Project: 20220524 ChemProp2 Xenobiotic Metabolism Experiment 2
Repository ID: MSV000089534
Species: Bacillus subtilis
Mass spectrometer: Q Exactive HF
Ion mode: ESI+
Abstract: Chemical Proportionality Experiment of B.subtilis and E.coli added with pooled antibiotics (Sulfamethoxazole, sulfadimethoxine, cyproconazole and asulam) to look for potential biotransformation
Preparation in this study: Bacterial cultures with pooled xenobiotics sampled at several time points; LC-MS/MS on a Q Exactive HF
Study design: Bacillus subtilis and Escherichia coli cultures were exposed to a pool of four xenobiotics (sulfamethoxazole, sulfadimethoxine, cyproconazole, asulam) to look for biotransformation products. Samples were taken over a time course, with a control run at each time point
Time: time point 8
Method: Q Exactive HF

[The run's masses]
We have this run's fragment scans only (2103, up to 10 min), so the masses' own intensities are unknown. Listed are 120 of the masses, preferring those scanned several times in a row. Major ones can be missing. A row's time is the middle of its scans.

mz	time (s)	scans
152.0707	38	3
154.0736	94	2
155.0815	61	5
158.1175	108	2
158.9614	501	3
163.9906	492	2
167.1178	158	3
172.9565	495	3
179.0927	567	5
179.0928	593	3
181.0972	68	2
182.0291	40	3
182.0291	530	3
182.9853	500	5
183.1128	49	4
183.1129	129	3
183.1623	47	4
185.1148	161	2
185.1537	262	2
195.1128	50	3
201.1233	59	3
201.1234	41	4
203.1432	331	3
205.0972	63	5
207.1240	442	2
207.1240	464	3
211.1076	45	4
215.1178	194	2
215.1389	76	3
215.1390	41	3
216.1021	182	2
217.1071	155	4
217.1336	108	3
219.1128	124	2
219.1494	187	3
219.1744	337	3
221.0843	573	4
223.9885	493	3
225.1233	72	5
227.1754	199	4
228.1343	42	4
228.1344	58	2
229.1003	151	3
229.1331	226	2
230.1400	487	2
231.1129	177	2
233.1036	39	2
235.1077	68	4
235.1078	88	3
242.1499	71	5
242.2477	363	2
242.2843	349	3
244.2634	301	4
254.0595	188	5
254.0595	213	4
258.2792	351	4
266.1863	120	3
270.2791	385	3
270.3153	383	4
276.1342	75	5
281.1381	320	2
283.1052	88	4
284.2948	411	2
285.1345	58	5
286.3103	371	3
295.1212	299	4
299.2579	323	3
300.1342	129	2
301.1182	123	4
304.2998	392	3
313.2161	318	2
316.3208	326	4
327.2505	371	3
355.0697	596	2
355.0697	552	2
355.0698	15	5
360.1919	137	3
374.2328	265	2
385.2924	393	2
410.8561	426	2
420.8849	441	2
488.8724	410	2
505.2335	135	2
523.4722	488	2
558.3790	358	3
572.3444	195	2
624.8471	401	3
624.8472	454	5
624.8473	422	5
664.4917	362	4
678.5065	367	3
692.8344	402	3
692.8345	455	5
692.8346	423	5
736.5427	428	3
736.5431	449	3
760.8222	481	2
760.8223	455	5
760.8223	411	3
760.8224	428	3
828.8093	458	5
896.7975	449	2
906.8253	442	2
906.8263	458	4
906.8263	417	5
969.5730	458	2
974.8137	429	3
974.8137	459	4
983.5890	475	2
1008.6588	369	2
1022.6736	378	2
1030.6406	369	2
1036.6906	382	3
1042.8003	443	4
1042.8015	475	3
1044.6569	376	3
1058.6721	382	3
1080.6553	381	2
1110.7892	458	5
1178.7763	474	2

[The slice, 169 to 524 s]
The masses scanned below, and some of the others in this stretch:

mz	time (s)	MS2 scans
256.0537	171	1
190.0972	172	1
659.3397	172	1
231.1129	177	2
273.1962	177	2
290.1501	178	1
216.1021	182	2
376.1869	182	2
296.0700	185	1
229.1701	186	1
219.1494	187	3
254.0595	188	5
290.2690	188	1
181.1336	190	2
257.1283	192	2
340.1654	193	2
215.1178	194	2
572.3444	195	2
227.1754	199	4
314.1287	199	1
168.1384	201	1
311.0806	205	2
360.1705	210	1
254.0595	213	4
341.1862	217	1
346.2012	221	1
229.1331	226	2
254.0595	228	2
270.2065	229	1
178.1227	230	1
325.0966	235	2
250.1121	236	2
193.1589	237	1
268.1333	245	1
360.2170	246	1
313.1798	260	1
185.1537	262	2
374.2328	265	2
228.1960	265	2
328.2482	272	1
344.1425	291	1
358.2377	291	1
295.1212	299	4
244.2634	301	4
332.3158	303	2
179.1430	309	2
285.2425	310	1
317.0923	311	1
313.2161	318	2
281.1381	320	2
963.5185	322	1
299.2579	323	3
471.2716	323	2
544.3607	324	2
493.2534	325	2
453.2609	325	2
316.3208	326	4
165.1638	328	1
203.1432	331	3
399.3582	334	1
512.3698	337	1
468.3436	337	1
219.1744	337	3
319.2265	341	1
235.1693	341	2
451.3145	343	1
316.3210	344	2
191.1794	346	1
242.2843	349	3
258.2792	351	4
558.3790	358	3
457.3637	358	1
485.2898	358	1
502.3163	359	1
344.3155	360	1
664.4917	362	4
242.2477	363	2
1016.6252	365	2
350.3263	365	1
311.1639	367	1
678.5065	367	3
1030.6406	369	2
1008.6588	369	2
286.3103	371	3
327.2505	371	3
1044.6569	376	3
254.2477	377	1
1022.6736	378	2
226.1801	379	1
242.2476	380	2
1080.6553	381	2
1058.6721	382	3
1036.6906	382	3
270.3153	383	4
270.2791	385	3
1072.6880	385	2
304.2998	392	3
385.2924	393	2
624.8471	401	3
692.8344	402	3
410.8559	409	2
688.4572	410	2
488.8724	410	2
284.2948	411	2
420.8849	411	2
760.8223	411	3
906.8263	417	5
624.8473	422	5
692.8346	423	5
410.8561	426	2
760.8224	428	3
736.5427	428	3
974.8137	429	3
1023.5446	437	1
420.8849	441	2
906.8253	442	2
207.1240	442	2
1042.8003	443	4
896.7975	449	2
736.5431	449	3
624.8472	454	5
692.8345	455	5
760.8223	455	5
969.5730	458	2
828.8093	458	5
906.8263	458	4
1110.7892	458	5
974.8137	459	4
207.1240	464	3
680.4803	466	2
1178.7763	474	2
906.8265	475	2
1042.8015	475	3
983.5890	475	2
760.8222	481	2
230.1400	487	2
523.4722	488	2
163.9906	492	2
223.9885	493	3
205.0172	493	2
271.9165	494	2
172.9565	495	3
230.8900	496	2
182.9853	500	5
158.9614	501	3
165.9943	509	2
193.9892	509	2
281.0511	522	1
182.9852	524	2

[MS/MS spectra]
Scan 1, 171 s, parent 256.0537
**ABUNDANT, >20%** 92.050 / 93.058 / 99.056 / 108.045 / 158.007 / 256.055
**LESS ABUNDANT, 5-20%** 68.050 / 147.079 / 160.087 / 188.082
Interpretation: Ion C13H10N3OS+; neutral C13H9N3OS, RDBE 11; structure open.
Fragment ions:
92.050 = C6H6N+ loss of C7H4N2OS
108.045 = C6H6NO+ loss of C7H4N2S
256.055 = precursor

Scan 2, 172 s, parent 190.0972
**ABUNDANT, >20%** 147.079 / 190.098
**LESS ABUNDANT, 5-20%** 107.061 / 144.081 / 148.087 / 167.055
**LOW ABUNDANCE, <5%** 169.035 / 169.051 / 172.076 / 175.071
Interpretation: Likely formula C10H11N3O ([M+H]+, ion C10H12N3O+). Confidence 0.86.
Fragment ions:
107.061 = C6H7N2+ loss of C4H5NO
147.079 = C8H9N3+•
148.087 = C8H10N3+ loss of C2H2O
190.098 = precursor

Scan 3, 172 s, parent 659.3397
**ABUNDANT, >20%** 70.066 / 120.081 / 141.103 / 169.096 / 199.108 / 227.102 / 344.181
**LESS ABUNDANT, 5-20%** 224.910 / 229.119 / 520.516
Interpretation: Likely formula C32H46N6O9 ([M+H]+, ion C32H47N6O9+). Confidence 0.97. Class: Carboxylic acids and derivatives.
Possible structures for C32H46N6O9 [M+H]+ (probability):
CC(N)C(=O)N1CCCC1C(=O)NC(Cc1ccccc1)C(=O)N1CCCC1C(=O)NC(CCC(=O)O)C(=O)NC(C(=O)O)C(C)C (in silico), p=0.24
none of these, p=0.76
Fragment ions:
70.066 = C4H8N+
120.081 = C8H10N+
141.103 = C7H13N2O+
169.096 = C8H13N2O2+
199.108 = C9H15N2O3+
227.102 = C10H15N2O4+
344.181 = C13H24N6O5+•

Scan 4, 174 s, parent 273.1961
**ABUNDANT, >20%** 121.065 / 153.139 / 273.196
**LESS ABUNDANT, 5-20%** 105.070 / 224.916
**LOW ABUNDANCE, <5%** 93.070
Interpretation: Composition C17H25N2O+; not identified further. Confidence 0.99.
Fragment ions:
93.070 = C7H9+ loss of C10H16N2O
105.070 = C8H9+ loss of C9H16N2O
121.065 = C8H9O+ loss of C9H16N2
153.139 = C9H17N2+ loss of C8H8O
273.196 = precursor

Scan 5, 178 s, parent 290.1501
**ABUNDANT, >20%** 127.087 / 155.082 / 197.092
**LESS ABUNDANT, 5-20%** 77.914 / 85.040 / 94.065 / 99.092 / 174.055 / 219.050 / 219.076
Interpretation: Composition C15H20N3O3+; not identified further. Confidence 0.96.
Fragment ions:
85.040 = C3H5N2O+
94.065 = C6H8N+ loss of C9H12N2O3
99.092 = C5H11N2+ loss of C10H9NO3
127.087 = C6H11N2O+ loss of C9H9NO2
155.082 = C7H11N2O2+ loss of C8H9NO
174.055 = C10H8NO2+ loss of C5H12N2O
197.092 = C9H13N2O3+ loss of C6H7N
219.076 = C11H11N2O3+ loss of C4H9N

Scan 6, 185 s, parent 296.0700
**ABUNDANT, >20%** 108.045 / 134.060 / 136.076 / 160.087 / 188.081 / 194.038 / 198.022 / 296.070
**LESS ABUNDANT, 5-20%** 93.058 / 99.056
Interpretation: [M+H]+ of Acetyl-sulfamethoxazole (C12H13N3O4S); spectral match. c1(NS(=O)(=O)c2ccc(NC(C)=O)cc2)cc(C)on1. Belongs to Benzenoids > Benzene and substituted derivatives.
Fragment ions:
93.058 = C6H7N+•
99.056 = C4H7N2O+ loss of C8H7NO3S
108.045 = C6H6NO+ loss of C6H8N2O3S
134.060 = C8H8NO+ loss of C4H6N2O3S
136.076 = C8H10NO+ loss of C4H4N2O3S
160.087 = C9H10N3+ loss of C3H4O4S
188.081 = C10H10N3O+ loss of C2H4O3S
194.038 = C8H8N3OS+ loss of C4H6O3
198.022 = C8H8NO3S+ loss of C4H6N2O
296.070 = precursor

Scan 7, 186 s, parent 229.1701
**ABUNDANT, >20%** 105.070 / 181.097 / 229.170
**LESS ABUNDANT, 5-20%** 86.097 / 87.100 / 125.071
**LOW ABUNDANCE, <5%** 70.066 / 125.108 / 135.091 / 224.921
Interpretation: Composition C15H21N2+; not identified further. Confidence 0.94.
Fragment ions:
70.066 = C4H8N+ loss of C11H13N
86.097 = C5H12N+ loss of C10H9N
105.070 = C8H9+ loss of C7H12N2
125.108 = C7H13N2+ loss of C8H8
135.091 = C8H11N2+ loss of C7H10
229.170 = precursor

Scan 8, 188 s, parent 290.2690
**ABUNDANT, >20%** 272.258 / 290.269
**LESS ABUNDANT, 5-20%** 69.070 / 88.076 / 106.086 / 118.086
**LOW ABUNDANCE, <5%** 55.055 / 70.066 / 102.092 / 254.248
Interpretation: Likely formula C16H35NO3 ([M+H]+, ion C16H36NO3+). Confidence 0.99. Class: Organonitrogen compounds.
Possible structures for C16H35NO3 [M+H]+ (probability):
1-[bis(2-hydroxyethyl)amino]dodecan-2-ol, CCCCCCCCCCC(O)CN(CCO)CCO, p=0.14
none of these, p=0.86
Fragment ions:
55.055 = C4H7+
69.070 = C5H9+
70.066 = C4H8N+
88.076 = C4H10NO+
102.092 = C5H12NO+ loss of C11H24O2
106.086 = C4H12NO2+ loss of C12H24O
118.086 = C5H12NO2+ loss of C11H24O
254.248 = C16H32NO+ loss of 2 H2O
272.258 = C16H34NO2+ loss of H2O
290.269 = precursor

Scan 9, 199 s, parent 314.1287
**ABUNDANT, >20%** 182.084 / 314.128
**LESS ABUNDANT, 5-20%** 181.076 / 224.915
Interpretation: Likely formula C20H15N3O ([M+H]+, ion C20H16N3O+). Confidence 0.73.
Possible structures for C20H15N3O [M+H]+ (probability):
3-(9H-pyrido[3,4-b]indol-1-ylmethyl)-1,3-dihydroindol-2-one, O=C1Nc2ccccc2C1Cc1nccc2c1[nH]c1ccccc12, p=0.27
O=C1c2[nH]c3c(ccc4cccnc43)c2CCN1c1ccccc1, p=0.07
none of these, p=0.66
Fragment ions:
181.076 = C12H9N2+ loss of C8H7NO
182.084 = C12H10N2+•
314.128 = precursor

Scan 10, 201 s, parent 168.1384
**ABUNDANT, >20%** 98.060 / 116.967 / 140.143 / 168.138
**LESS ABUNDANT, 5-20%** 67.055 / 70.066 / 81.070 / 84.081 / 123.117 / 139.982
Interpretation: Composition C10H18NO+; not identified further. Confidence 1.00.
Fragment ions:
67.055 = C5H7+ loss of C5H11NO
70.066 = C4H8N+ loss of C6H10O
81.070 = C6H9+ loss of C4H9NO
84.081 = C5H10N+ loss of C5H8O
98.060 = C5H8NO+ loss of C5H10
123.117 = C9H15+ loss of CH3NO
140.143 = C9H18N+ loss of CO
168.138 = precursor

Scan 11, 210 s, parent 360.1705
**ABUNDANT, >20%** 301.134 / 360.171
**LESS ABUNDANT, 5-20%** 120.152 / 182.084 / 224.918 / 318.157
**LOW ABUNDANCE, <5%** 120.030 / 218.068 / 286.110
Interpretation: Likely formula C22H21N3O2 ([M+H]+, ion C22H22N3O2+). Confidence 0.71.
Possible structures for C22H21N3O2 [M+H]+ (probability):
CC(=O)N1CCc2c([nH]c3ccc(C)cc23)C12C(=O)N(C)c1ccccc12, p=0.22
COc1ccc2[nH]c(-c3cccc4ncccc34)c(CCNC(C)=O)c2c1, p=0.07
CC(=O)c1cn(CC(=O)NCCc2c[nH]c3ccccc23)c2ccccc12, p=0.06
none of these, p=0.65
Fragment ions:
182.084 = C12H10N2+•
286.110 = C19H14N2O+•
301.134 = C20H17N2O+ loss of C2H5NO
360.171 = precursor

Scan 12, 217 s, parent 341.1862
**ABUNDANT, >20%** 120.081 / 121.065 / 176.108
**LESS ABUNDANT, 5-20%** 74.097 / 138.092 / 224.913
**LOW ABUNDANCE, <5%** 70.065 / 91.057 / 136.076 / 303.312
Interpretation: Likely formula C20H24N2O3 ([M+H]+, ion C20H25N2O3+). Confidence 0.84.
Possible structures for C20H24N2O3 [M+H]+ (probability):
CCC(=O)NC(Cc1ccccc1)C(=O)NCCc1ccc(O)cc1 (in silico), p=0.20
none of these, p=0.80
Fragment ions:
70.065 = C4H8N+
74.097 = C4H12N+
120.081 = C8H10N+
121.065 = C8H9O+
138.092 = C8H12NO+
176.108 = C11H14NO+ loss of C9H11NO2

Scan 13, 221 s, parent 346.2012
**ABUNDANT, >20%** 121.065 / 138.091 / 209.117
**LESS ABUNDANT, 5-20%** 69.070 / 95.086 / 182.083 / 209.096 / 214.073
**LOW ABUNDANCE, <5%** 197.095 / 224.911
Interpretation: Composition C20H28NO4+; not identified further. Confidence 1.00.
Fragment ions:
69.070 = C5H9+
95.086 = C7H11+
121.065 = C8H9O+
138.091 = C8H12NO+
209.117 = C12H17O3+ loss of C8H11NO

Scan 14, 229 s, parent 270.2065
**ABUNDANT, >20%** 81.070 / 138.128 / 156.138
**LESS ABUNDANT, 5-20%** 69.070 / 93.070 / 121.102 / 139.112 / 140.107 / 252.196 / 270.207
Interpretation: Composition C15H28NO3+; not identified further. Confidence 1.00.
Fragment ions:
69.070 = C5H9+
81.070 = C6H9+ loss of C9H19NO3
93.070 = C7H9+ loss of C8H19NO3
121.102 = C9H13+ loss of C6H15NO3
138.128 = C9H16N+ loss of C6H12O3
139.112 = C9H15O+ loss of C6H13NO2
140.107 = C8H14NO+ loss of C7H14O2
156.138 = C9H18NO+ loss of C6H10O2
252.196 = C15H26NO2+ loss of H2O
270.207 = precursor

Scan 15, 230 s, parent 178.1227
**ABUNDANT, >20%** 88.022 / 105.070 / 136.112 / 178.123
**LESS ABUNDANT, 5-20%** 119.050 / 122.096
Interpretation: Likely formula C11H15NO ([M+H]+, ion C11H16NO+). Confidence 0.96. Class: Benzene and substituted derivatives.
Fragment ions:
105.070 = C8H9+ loss of C3H7NO
119.050 = C8H7O+ loss of C3H9N
122.096 = C8H12N+ loss of C3H4O
136.112 = C9H14N+ loss of C2H2O
178.123 = precursor

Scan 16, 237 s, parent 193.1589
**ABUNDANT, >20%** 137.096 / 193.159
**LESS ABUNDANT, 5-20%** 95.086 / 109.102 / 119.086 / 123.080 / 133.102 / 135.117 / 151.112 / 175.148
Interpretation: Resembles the [M+H]+ spectrum of Cashmeran (CC1C(C)(C)C2=C(C(=O)CCC2)C1(C)C, m/z 207.1743); the precursor differs by -CH2. (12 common, 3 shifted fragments) That gives C13H20O ([M+H]+). Most simply one CH2 fewer (demethylated form or lower homolog), position undetermined. The formula is firmer than the structure.
Fragment ions:
95.086 = C7H11+ loss of C6H10O
109.102 = C8H13+ loss of C5H8O
119.086 = C9H11+ loss of C4H10O
123.080 = C8H11O+ loss of C5H10
133.102 = C10H13+ loss of C3H8O
135.117 = C10H15+ loss of C3H6O
137.096 = C9H13O+ loss of C4H8
151.112 = C10H15O+ loss of C3H6
175.148 = C13H19+ loss of H2O
193.159 = precursor

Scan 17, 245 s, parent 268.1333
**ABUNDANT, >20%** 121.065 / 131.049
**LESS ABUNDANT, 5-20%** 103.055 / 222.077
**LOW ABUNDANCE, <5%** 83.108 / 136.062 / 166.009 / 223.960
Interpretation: Composition C17H18NO2+; not identified further. Confidence 1.00. Class: Cinnamic acids and derivatives.
Fragment ions:
103.055 = C8H7+ loss of C9H11NO2
121.065 = C8H9O+ loss of C9H9NO
131.049 = C9H7O+ loss of C8H11NO

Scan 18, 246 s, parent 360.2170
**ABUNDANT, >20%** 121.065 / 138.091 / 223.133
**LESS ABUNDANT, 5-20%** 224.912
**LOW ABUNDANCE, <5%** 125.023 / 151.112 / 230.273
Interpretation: Composition C21H30NO4+; not identified further. Confidence 1.00.
Fragment ions:
121.065 = C8H9O+
138.091 = C8H12NO+
151.112 = C10H15O+
223.133 = C13H19O3+ loss of C8H11NO

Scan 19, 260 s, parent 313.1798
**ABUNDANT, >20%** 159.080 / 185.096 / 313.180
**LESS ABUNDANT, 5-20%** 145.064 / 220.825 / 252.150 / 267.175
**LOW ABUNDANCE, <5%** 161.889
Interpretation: Composition C20H25O3+; not identified further. Confidence 1.00. Class: Prenol lipids.
Fragment ions:
145.064 = C10H9O+ loss of C10H16O2
159.080 = C11H11O+ loss of C9H14O2
185.096 = C13H13O+ loss of C7H12O2
267.175 = C19H23O+ loss of CH2O2
313.180 = precursor

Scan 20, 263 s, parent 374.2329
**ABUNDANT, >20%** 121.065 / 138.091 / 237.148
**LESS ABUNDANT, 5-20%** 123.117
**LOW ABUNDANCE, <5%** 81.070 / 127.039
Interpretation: Composition C22H32NO4+; not identified further. Confidence 1.00.
Fragment ions:
121.065 = C8H9O+
123.117 = C9H15+
138.091 = C8H12NO+
237.148 = C14H21O3+ loss of C8H11NO

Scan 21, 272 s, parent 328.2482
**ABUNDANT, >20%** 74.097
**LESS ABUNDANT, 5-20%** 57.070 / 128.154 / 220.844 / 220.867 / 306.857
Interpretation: Composition C18H34NO4+; not identified further. Confidence 0.93.
Fragment ions:
57.070 = C4H9+
74.097 = C4H12N+

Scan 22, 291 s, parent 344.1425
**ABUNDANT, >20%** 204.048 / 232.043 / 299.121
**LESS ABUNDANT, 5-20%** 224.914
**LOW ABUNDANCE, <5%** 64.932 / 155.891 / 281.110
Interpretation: Tentative composition C18H22N3O2S+. Confidence 0.52.
Fragment ions:
204.048 = C11H10NOS+ loss of C7H12N2O
232.043 = C12H10NO2S+ loss of C6H12N2
281.110 = C17H17N2S+ loss of CH5NO2
299.121 = C17H19N2OS+ loss of CH3NO

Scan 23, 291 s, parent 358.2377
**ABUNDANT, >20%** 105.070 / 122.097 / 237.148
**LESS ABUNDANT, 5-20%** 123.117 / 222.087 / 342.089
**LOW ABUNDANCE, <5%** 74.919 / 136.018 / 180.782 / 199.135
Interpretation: Composition C22H32NO3+; not identified further. Confidence 0.98.
Fragment ions:
105.070 = C8H9+
122.097 = C8H12N+
123.117 = C9H15+

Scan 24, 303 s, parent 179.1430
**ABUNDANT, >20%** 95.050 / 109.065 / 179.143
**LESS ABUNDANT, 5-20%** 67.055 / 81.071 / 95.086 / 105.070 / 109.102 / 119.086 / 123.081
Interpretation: Likely formula C12H18O ([M+H]+, ion C12H19O+). Confidence 0.84.
Fragment ions:
67.055 = C5H7+ loss of C7H12O
81.071 = C6H9+ loss of C6H10O
95.050 = C6H7O+ loss of C6H12
95.086 = C7H11+ loss of C5H8O
105.070 = C8H9+ loss of C4H10O
109.065 = C7H9O+ loss of C5H10
109.102 = C8H13+ loss of C4H6O
119.086 = C9H11+ loss of C3H8O
123.081 = C8H11O+ loss of C4H8
179.143 = precursor

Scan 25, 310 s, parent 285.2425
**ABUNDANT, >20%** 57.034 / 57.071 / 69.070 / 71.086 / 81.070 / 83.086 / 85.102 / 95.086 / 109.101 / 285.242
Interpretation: Composition C17H33O3+; not identified further. Confidence 1.00. Class: Glycerolipids.
Fragment ions:
57.034 = C3H5O+
57.071 = C4H9+
69.070 = C5H9+
71.086 = C5H11+
81.070 = C6H9+
83.086 = C6H11+
85.102 = C6H13+
95.086 = C7H11+ loss of C10H22O3
109.101 = C8H13+ loss of C9H20O3
285.242 = precursor

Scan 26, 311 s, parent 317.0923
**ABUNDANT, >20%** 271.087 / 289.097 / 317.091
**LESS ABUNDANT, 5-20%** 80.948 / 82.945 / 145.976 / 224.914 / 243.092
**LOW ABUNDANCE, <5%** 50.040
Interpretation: Likely formula C19H12N2O3 ([M+H]+, ion C19H13N2O3+). Confidence 0.98.
Possible structures for C19H12N2O3 [M+H]+ (probability):
1-benzoyl-9H-pyrido[3,4-b]indole-3-carboxylic acid, O=C(O)c1cc2c([nH]c3ccccc32)c(C(=O)c2ccccc2)n1, p=0.44
O=Cc1c2[nH]c3ccc(O)cc3c2cc2[nH]c3ccc(O)cc3c12, p=0.07
O=Cc1c2[nH]c3ccc(O)cc3c2cc2[nH]c3c(O)cccc3c12, p=0.07
O=Cc1c2[nH]c3c(O)cccc3c2cc2[nH]c3ccc(O)cc3c12, p=0.05
none of these, p=0.37
Fragment ions:
243.092 = C17H11N2+ loss of C2H2O3
271.087 = C18H11N2O+ loss of CH2O2
289.097 = C18H13N2O2+ loss of CO
317.091 = precursor

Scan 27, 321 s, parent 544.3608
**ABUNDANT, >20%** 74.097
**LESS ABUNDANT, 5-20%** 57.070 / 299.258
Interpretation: Tentative formulas, best first: C25H55NO9P+, score 0.57; C30H51NNaO6+, score 0.08. The first would be C25H54NO9P as [M+H]+. If C25H55NO9P+: fragment formulas: 299.258 C18H35O3+, 74.097 C4H12N+, 57.070 C4H9+.

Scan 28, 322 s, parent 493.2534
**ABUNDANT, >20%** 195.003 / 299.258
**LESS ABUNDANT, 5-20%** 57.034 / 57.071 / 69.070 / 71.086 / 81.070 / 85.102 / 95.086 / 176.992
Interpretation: Lipid LPG 15:0 (C21H43O9P, [M+Na]+); chains and positions are not fixed. Confidence 0.92.
Fragment ions:
57.034 = C3H5O+
57.071 = C4H9+
69.070 = C5H9+
71.086 = C5H11+
81.070 = C6H9+
85.102 = C6H13+
95.086 = C7H11+
176.992 = C3H7NaO5P+
195.003 = C3H9NaO6P+
299.258 = C18H35O3+ loss of C3H8NaO6P

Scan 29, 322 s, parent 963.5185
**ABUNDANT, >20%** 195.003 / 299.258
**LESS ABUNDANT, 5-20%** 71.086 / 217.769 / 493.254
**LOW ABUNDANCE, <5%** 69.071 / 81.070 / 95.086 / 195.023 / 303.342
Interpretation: Appears at about the same time as scan 28, and the two masses fit one molecule, C21H43O9P, as [M+Na]+ there and [2M+Na]+ here. That would make the ion C42H86NaO18P2+.
Fragment ions:
71.086 = C5H11+
81.070 = C6H9+
95.086 = C7H11+
195.003 = C3H9NaO6P+
299.258 = C18H35O3+

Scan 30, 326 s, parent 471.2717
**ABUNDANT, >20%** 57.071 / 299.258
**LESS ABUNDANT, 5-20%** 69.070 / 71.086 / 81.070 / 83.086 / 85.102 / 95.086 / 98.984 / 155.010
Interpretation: Appears at about the same time as scan 28, and together they fit one molecule, C21H43O9P, as [M+Na]+ there and [M+H]+ here. Lipid LPG 15:0 (C21H43O9P, [M+H]+); chains and positions are not fixed. Confidence 0.94.
Fragment ions:
57.071 = C4H9+
69.070 = C5H9+
71.086 = C5H11+
81.070 = C6H9+
83.086 = C6H11+
85.102 = C6H13+
95.086 = C7H11+
98.984 = H4O4P+
155.010 = C3H8O5P+
299.258 = C18H35O3+ loss of C3H9O6P

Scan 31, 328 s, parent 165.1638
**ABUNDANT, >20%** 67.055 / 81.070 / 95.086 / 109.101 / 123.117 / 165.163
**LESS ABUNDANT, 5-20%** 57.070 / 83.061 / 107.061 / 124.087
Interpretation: Composition C12H21+; not identified further. Confidence 1.00.
Fragment ions:
57.070 = C4H9+ loss of C8H12
67.055 = C5H7+ loss of C7H14
81.070 = C6H9+ loss of C6H12
95.086 = C7H11+ loss of C5H10
109.101 = C8H13+ loss of C4H8
123.117 = C9H15+ loss of C3H6
165.163 = precursor

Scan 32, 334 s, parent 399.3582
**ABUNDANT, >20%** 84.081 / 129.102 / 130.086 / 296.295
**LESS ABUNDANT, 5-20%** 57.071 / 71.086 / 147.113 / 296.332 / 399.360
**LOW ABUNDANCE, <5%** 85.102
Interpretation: [M+H]+ of C23H46N2O3. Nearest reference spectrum Lys-C17:0, CCCCCCCCCCCCCCCCC(=O)NC(CCCCN)C(=O)O; the fit is partial, so an isomer is as likely. The spectrum does not place double bonds or branches.
Fragment ions:
84.081 = C5H10N+
85.102 = C6H13+
129.102 = C6H13N2O+
130.086 = C6H12NO2+
147.113 = C6H15N2O2+
296.295 = C19H38NO+ loss of C4H9NO2
399.360 = precursor

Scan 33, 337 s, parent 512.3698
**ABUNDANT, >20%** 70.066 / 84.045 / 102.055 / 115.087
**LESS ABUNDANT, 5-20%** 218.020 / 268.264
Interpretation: Composition C27H50N3O6+; not identified further. Confidence 0.94. Class: Carboxylic acids and derivatives.
Fragment ions:
70.066 = C4H8N+
84.045 = C4H6NO+
102.055 = C4H8NO2+
115.087 = C5H11N2O+
268.264 = C17H34NO+

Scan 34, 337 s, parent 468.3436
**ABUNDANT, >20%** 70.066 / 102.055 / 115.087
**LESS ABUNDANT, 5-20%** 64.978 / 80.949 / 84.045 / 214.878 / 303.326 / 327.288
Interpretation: By mass alone: 115.087 C5H11N2O+, 102.055 C4H8NO2+, 84.045 C4H6NO+. Tentative formulas, best first: C25H46N3O5+, score 0.25.

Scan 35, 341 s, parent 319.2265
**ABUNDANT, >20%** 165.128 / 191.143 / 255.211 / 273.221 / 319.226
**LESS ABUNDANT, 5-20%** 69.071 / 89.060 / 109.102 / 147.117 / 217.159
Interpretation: Composition C20H31O3+; not identified further. Confidence 1.00. Class: Prenol lipids.
Fragment ions:
69.071 = C5H9+
109.102 = C8H13+
147.117 = C11H15+ loss of C9H16O3
165.128 = C11H17O+ loss of C9H14O2
191.143 = C13H19O+ loss of C7H12O2
217.159 = C15H21O+ loss of C5H10O2
255.211 = C19H27+ loss of CH2O2 + H2O
273.221 = C19H29O+ loss of CH2O2
319.226 = precursor

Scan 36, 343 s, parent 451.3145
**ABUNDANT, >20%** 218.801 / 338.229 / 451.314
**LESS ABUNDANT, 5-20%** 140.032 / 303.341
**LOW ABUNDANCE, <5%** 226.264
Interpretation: Composition C23H44N2NaO5+; not identified further. Another ion of the same compound would help confirm this.

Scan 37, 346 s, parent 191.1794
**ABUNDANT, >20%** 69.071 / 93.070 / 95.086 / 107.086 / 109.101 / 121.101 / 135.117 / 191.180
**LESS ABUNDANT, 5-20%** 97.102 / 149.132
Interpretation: Composition C14H23+; not identified further. Confidence 1.00.
Fragment ions:
69.071 = C5H9+ loss of C9H14
93.070 = C7H9+ loss of C7H14
95.086 = C7H11+ loss of C7H12
97.102 = C7H13+ loss of C7H10
107.086 = C8H11+ loss of C6H12
109.101 = C8H13+ loss of C6H10
121.101 = C9H13+ loss of C5H10
135.117 = C10H15+ loss of C4H8
149.132 = C11H17+ loss of C3H6
191.180 = precursor

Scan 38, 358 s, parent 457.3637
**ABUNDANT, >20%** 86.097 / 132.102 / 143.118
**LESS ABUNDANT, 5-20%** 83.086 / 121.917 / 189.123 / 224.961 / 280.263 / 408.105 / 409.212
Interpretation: Likely formula C25H48N2O5 ([M+H]+, ion C25H49N2O5+). Confidence 0.75. Class: Carboxylic acids and derivatives.
Fragment ions:
83.086 = C6H11+
86.097 = C5H12N+
132.102 = C6H14NO2+
143.118 = C7H15N2O+
189.123 = C8H17N2O3+
280.263 = C18H34NO+ loss of C7H15NO4

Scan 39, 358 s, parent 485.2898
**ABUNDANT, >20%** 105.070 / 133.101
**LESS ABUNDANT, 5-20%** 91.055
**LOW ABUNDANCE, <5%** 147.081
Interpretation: Composition C29H41O6+; not identified further. Confidence 1.00. Class: Benzene and substituted derivatives.
Fragment ions:
91.055 = C7H7+
105.070 = C8H9+
133.101 = C10H13+

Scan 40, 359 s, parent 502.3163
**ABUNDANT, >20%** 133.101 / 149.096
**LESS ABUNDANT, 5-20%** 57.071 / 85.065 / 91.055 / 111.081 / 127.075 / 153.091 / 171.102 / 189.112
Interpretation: Composition C29H44NO6+; not identified further. Confidence 1.00. Class: Benzene and substituted derivatives.
Fragment ions:
57.071 = C4H9+
85.065 = C5H9O+
91.055 = C7H7+
111.081 = C7H11O+
127.075 = C7H11O2+
133.101 = C10H13+
149.096 = C10H13O+
153.091 = C9H13O2+
171.102 = C9H15O3+
189.112 = C9H17O4+

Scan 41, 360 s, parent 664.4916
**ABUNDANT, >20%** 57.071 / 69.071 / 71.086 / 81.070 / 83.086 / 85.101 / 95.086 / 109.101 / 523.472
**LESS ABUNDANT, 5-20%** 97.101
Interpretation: Fragments are those of a phosphatidylethanolamine. Mass fits PE 30:0, C35H70NO8P, as [M+H]+.
Fragment ions:
57.071 = C4H9+
69.071 = C5H9+
71.086 = C5H11+
81.070 = C6H9+
83.086 = C6H11+
85.101 = C6H13+
95.086 = C7H11+
97.101 = C7H13+
109.101 = C8H13+
523.472 = C33H63O4+ loss of C2H8NO4P

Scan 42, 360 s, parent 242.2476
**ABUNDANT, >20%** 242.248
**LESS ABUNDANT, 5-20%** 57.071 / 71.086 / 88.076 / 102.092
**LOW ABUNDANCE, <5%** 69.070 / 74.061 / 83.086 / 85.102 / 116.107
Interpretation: [M+H]+ of C15H31NO; a weak lead is Pentadecanamide, CCCCCCCCCCCCCCC(N)=O or something close to it. Confidence 0.53. Class: Fatty Acyls.
Possible structures for C15H31NO [M+H]+ (probability):
Pentadecanamide, CCCCCCCCCCCCCCC(N)=O, p=0.29
none of these, p=0.71
Fragment ions:
57.071 = C4H9+ loss of C11H23NO
69.070 = C5H9+ loss of C10H23NO
71.086 = C5H11+ loss of C10H21NO
74.061 = C3H8NO+ loss of C12H24
83.086 = C6H11+ loss of C9H21NO
85.102 = C6H13+ loss of C9H19NO
88.076 = C4H10NO+ loss of C11H22
102.092 = C5H12NO+ loss of C10H20
116.107 = C6H14NO+ loss of C9H18
242.248 = precursor

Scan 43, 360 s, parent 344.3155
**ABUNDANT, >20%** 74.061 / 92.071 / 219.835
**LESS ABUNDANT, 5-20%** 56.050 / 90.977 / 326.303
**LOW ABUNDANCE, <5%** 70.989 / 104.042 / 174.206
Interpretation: Likely formula C20H41NO3 ([M+H]+, ion C20H42NO3+). Confidence 0.94.
Fragment ions:
56.050 = C3H6N+
74.061 = C3H8NO+
92.071 = C3H10NO2+

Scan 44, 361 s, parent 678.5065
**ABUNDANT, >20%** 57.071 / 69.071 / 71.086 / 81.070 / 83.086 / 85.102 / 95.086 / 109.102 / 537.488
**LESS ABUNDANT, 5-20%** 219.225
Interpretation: Level 3: PE 31:0 | C36H72NO8P | [M+H]+.
Fragment ions:
57.071 = C4H9+
69.071 = C5H9+
71.086 = C5H11+
81.070 = C6H9+
83.086 = C6H11+
85.102 = C6H13+
95.086 = C7H11+
109.102 = C8H13+
537.488 = C34H65O4+ loss of C2H8NO4P

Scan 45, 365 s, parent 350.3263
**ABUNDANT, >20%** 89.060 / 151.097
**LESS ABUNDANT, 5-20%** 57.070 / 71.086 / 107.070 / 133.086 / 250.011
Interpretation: Likely formula C19H40O4 ([M+NH4]+, ion C19H44NO4+). Confidence 0.94. Class: Organooxygen compounds.
Possible structures for C19H40O4 [M+NH4]+ (probability):
2-[2-(2-tridecoxyethoxy)ethoxy]ethanol, CCCCCCCCCCCCCOCCOCCOCCO, p=0.50
2-[2-(2-tridecan-2-yloxyethoxy)ethoxy]ethanol, CCCCCCCCCCCC(C)OCCOCCOCCO, p=0.09
none of these, p=0.41
Fragment ions:
57.070 = C4H9+
71.086 = C5H11+
107.070 = C4H11O3+
151.097 = C6H15O4+ loss of C13H29N

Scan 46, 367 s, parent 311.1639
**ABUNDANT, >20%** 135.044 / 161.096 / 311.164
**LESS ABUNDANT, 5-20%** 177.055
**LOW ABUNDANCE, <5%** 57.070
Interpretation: Putatively Avobenzone (C20H22O3, [M+H]+): COc1ccc(C(=O)CC(=O)c2ccc(C(C)(C)C)cc2)cc1 No standard was run, so an isomer is possible. (Phenylpropanoids and polyketides > Linear 1,3-diarylpropanoids).
Fragment ions:
135.044 = C8H7O2+ methylenedioxybenzyl or methoxybenzoyl
161.096 = C11H13O+ loss of C9H10O2
177.055 = C10H9O3+ loss of C10H14
311.164 = precursor

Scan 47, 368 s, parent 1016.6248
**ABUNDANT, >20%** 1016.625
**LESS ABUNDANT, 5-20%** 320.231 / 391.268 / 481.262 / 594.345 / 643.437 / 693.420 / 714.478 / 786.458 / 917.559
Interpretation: Likely formula C50H87N7O13 ([M+Na]+, ion C50H87N7NaO13+). Confidence 0.98. Class: Peptidomimetics.
Possible structures for C50H87N7O13 [M+Na]+ (probability):
CC(C)CCCCCCCC1CC(=O)NC(CCC(=O)O)C(=O)NC(CC(C)C)C(=O)NC(CC(C)C)C(=O)NC(C(C)C)C(=O)NC(CC(=O)O)C(=O)NC(CC(C)C)C(=O)NC(C(C)C)C(=O)O1, p=0.43
CCC(C)CCCCCCC1CC(=O)NC(CCC(=O)O)C(=O)NC(CC(C)C)C(=O)NC(CC(C)C)C(=O)NC(C(C)C)C(=O)NC(CC(=O)O)C(=O)NC(CC(C)C)C(=O)NC(C(C)C)C(=O)O1, p=0.06
none of these, p=0.51
Fragment ions:
320.231 = C16H31N3NaO2+
1016.625 = precursor

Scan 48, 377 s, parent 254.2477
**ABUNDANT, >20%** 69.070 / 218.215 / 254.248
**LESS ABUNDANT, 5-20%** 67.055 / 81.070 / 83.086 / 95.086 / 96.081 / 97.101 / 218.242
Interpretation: Composition C16H32NO+; not identified further. Confidence 1.00.
Fragment ions:
67.055 = C5H7+ loss of C11H25NO
69.070 = C5H9+ loss of C11H23NO
81.070 = C6H9+ loss of C10H23NO
83.086 = C6H11+ loss of C10H21NO
95.086 = C7H11+ loss of C9H21NO
96.081 = C6H10N+ loss of C10H22O
97.101 = C7H13+ loss of C9H19NO
254.248 = precursor

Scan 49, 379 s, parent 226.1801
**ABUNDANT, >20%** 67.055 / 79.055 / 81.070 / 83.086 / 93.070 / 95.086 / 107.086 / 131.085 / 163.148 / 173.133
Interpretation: Composition C13H24NO2+; not identified further. Confidence 1.00.
Fragment ions:
67.055 = C5H7+ loss of C8H17NO2
79.055 = C6H7+ loss of C7H17NO2
81.070 = C6H9+ loss of C7H15NO2
83.086 = C6H11+ loss of C7H13NO2
93.070 = C7H9+ loss of C6H15NO2
95.086 = C7H11+ loss of C6H13NO2
107.086 = C8H11+ loss of C5H13NO2
131.085 = C10H11+
163.148 = C12H19+ loss of CH5NO2
173.133 = C13H17+ loss of 2 H2O + NH3

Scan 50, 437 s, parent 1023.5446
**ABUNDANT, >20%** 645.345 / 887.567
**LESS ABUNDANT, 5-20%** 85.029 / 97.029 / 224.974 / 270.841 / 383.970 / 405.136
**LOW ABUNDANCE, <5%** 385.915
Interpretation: By mass alone: 97.029 C5H5O2+, 85.029 C4H5O2+.

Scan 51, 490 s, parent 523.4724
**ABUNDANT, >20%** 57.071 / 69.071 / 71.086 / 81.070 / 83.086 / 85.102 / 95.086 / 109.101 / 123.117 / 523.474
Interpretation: Likely formula C33H64O5 ([M+H-H2O]+, ion C33H63O4+). Confidence 0.94. Class: Glycerolipids.
Fragment ions:
57.071 = C4H9+
69.071 = C5H9+
71.086 = C5H11+
81.070 = C6H9+
83.086 = C6H11+
85.102 = C6H13+
95.086 = C7H11+
109.101 = C8H13+
123.117 = C9H15+
523.474 = precursor

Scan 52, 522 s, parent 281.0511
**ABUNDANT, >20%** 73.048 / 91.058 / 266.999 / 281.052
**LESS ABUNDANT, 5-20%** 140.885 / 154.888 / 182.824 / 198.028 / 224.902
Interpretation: Reads as siloxane background ion. Confidence 0.95.

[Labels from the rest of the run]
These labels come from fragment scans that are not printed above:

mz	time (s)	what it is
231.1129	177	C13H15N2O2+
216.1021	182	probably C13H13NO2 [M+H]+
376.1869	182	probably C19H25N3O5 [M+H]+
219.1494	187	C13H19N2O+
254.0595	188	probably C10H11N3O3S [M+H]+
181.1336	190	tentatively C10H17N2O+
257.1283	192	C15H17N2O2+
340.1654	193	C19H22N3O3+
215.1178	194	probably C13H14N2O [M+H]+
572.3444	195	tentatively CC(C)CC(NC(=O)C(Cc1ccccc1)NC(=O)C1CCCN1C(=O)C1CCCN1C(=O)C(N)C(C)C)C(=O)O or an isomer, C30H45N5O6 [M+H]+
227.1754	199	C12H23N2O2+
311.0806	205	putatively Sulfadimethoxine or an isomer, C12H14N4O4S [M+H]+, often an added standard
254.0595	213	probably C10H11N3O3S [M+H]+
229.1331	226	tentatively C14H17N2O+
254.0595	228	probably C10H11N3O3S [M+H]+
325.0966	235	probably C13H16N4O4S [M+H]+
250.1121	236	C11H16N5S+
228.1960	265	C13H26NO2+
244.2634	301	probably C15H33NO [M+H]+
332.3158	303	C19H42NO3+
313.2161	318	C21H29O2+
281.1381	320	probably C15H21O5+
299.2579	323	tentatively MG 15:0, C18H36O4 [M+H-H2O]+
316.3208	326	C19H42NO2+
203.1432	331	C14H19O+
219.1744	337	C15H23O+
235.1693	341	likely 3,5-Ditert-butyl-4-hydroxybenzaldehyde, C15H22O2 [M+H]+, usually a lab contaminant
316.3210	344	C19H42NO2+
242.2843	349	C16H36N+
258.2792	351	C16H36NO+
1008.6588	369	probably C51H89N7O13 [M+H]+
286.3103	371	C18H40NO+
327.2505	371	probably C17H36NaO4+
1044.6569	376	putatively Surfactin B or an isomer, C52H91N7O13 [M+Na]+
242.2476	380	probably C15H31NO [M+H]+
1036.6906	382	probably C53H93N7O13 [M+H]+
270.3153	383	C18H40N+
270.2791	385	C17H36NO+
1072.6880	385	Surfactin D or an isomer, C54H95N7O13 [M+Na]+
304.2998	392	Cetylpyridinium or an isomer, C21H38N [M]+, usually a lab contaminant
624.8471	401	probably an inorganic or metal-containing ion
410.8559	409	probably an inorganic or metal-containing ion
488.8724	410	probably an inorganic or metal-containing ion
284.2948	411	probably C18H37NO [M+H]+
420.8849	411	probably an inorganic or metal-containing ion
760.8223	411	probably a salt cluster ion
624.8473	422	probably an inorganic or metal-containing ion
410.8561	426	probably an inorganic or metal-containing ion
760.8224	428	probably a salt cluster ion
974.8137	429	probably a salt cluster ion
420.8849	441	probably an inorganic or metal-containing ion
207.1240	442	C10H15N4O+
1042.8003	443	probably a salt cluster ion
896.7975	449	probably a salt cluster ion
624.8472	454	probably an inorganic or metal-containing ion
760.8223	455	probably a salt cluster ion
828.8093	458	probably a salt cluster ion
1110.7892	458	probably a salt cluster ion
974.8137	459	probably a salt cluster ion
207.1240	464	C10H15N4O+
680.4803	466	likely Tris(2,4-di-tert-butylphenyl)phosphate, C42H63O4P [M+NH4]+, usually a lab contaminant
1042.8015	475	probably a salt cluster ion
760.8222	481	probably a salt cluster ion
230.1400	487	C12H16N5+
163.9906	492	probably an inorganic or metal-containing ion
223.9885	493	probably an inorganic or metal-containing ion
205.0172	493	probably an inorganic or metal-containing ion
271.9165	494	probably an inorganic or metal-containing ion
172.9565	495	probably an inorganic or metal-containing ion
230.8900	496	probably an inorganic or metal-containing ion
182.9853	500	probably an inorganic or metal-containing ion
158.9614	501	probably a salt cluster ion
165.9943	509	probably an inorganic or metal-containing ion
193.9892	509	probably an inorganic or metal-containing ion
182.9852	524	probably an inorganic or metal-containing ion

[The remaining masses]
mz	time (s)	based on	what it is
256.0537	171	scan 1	C13H10N3OS+
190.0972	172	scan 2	probably C10H11N3O [M+H]+
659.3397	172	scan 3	probably C32H46N6O9 [M+H]+
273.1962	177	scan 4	C17H25N2O+
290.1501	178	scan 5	C15H20N3O3+
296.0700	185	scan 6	putatively Acetyl-sulfamethoxazole, C12H13N3O4S [M+H]+
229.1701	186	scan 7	C15H21N2+
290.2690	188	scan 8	probably C16H35NO3 [M+H]+
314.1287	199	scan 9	probably C20H15N3O [M+H]+
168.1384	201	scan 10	C10H18NO+
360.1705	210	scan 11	probably C22H21N3O2 [M+H]+
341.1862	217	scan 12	probably C20H24N2O3 [M+H]+
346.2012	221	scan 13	C20H28NO4+
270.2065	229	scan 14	C15H28NO3+
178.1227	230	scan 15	probably C11H15NO [M+H]+
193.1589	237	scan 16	probably C13H20O [M+H]+
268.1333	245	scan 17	C17H18NO2+
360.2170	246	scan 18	C21H30NO4+
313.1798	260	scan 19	C20H25O3+
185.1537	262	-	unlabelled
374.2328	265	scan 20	C22H32NO4+
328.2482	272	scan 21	C18H34NO4+
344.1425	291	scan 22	tentatively C18H22N3O2S+
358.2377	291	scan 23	C22H32NO3+
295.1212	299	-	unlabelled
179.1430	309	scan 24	probably C12H18O [M+H]+
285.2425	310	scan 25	C17H33O3+
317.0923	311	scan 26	probably C19H12N2O3 [M+H]+
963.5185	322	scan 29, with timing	probably [2M+Na]+ of the molecule that gives 471.2716 (LPG 15:0)
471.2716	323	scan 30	LPG 15:0, C21H43O9P [M+H]+
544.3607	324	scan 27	unlabelled
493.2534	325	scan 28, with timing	probably [M+Na]+ of the molecule that gives 471.2716 (LPG 15:0)
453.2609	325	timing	probably [M+H-H2O]+ of the molecule that gives 471.2716 (LPG 15:0)
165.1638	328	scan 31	C12H21+
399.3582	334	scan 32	tentatively Lys-C17:0 or an isomer, C23H46N2O3 [M+H]+
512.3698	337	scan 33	C27H50N3O6+
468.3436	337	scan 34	unlabelled
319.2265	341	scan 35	C20H31O3+
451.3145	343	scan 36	probably C23H44N2NaO5+
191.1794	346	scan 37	C14H23+
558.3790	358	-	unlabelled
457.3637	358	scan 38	probably C25H48N2O5 [M+H]+
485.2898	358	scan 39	C29H41O6+
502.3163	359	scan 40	C29H44NO6+
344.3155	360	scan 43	probably C20H41NO3 [M+H]+
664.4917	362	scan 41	PE 30:0, C35H70NO8P [M+H]+
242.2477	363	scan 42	tentatively Pentadecanamide or an isomer, C15H31NO [M+H]+
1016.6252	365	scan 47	probably C50H87N7O13 [M+Na]+
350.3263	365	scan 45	probably C19H40O4 [M+NH4]+
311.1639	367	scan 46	putatively Avobenzone, C20H22O3 [M+H]+
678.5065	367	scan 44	PE 31:0, C36H72NO8P [M+H]+
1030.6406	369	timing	probably [M+Na]+ of the molecule that gives 1008.6588 (C51H89N7O13)
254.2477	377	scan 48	C16H32NO+
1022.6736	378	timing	probably [M+H]+ of the molecule that gives 1044.6569 (putatively Surfactin B or an isomer)
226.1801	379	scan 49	C13H24NO2+
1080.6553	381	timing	probably [M+2Na-H]+ of the molecule that gives 1036.6906 (C53H93N7O13)
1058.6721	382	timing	probably [M+Na]+ of the molecule that gives 1036.6906 (C53H93N7O13)
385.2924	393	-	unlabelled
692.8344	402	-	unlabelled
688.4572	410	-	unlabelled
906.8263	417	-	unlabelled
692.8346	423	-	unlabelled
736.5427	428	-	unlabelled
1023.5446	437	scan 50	unlabelled
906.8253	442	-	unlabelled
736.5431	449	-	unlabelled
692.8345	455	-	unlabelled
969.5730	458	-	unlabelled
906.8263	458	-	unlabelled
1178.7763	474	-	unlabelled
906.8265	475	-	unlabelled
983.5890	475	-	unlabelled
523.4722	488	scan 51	probably C33H64O5 [M+H-H2O]+
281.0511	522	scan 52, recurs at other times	probably a siloxane background ion (perhaps background, or a peak's tail)

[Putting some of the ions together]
- At 323 s, 4 masses probably come from one molecule, LPG 15:0 (C21H43O9P): 471.2716 [M+H]+, 493.2534 [M+Na]+, 453.2609 [M+H-H2O]+ and 963.5185 [2M+Na]+.
- At 369 s, 2 masses probably come from one molecule, C51H89N7O13: 1008.6588 [M+H]+ and 1030.6406 [M+Na]+.
- At 376 s, 2 masses probably come from one molecule, putatively Surfactin B or an isomer (C52H91N7O13): 1044.6569 [M+Na]+ and 1022.6736 [M+H]+.
- At 382 s, 3 masses probably come from one molecule, C53H93N7O13: 1036.6906 [M+H]+, 1058.6721 [M+Na]+ and 1080.6553 [M+2Na-H]+.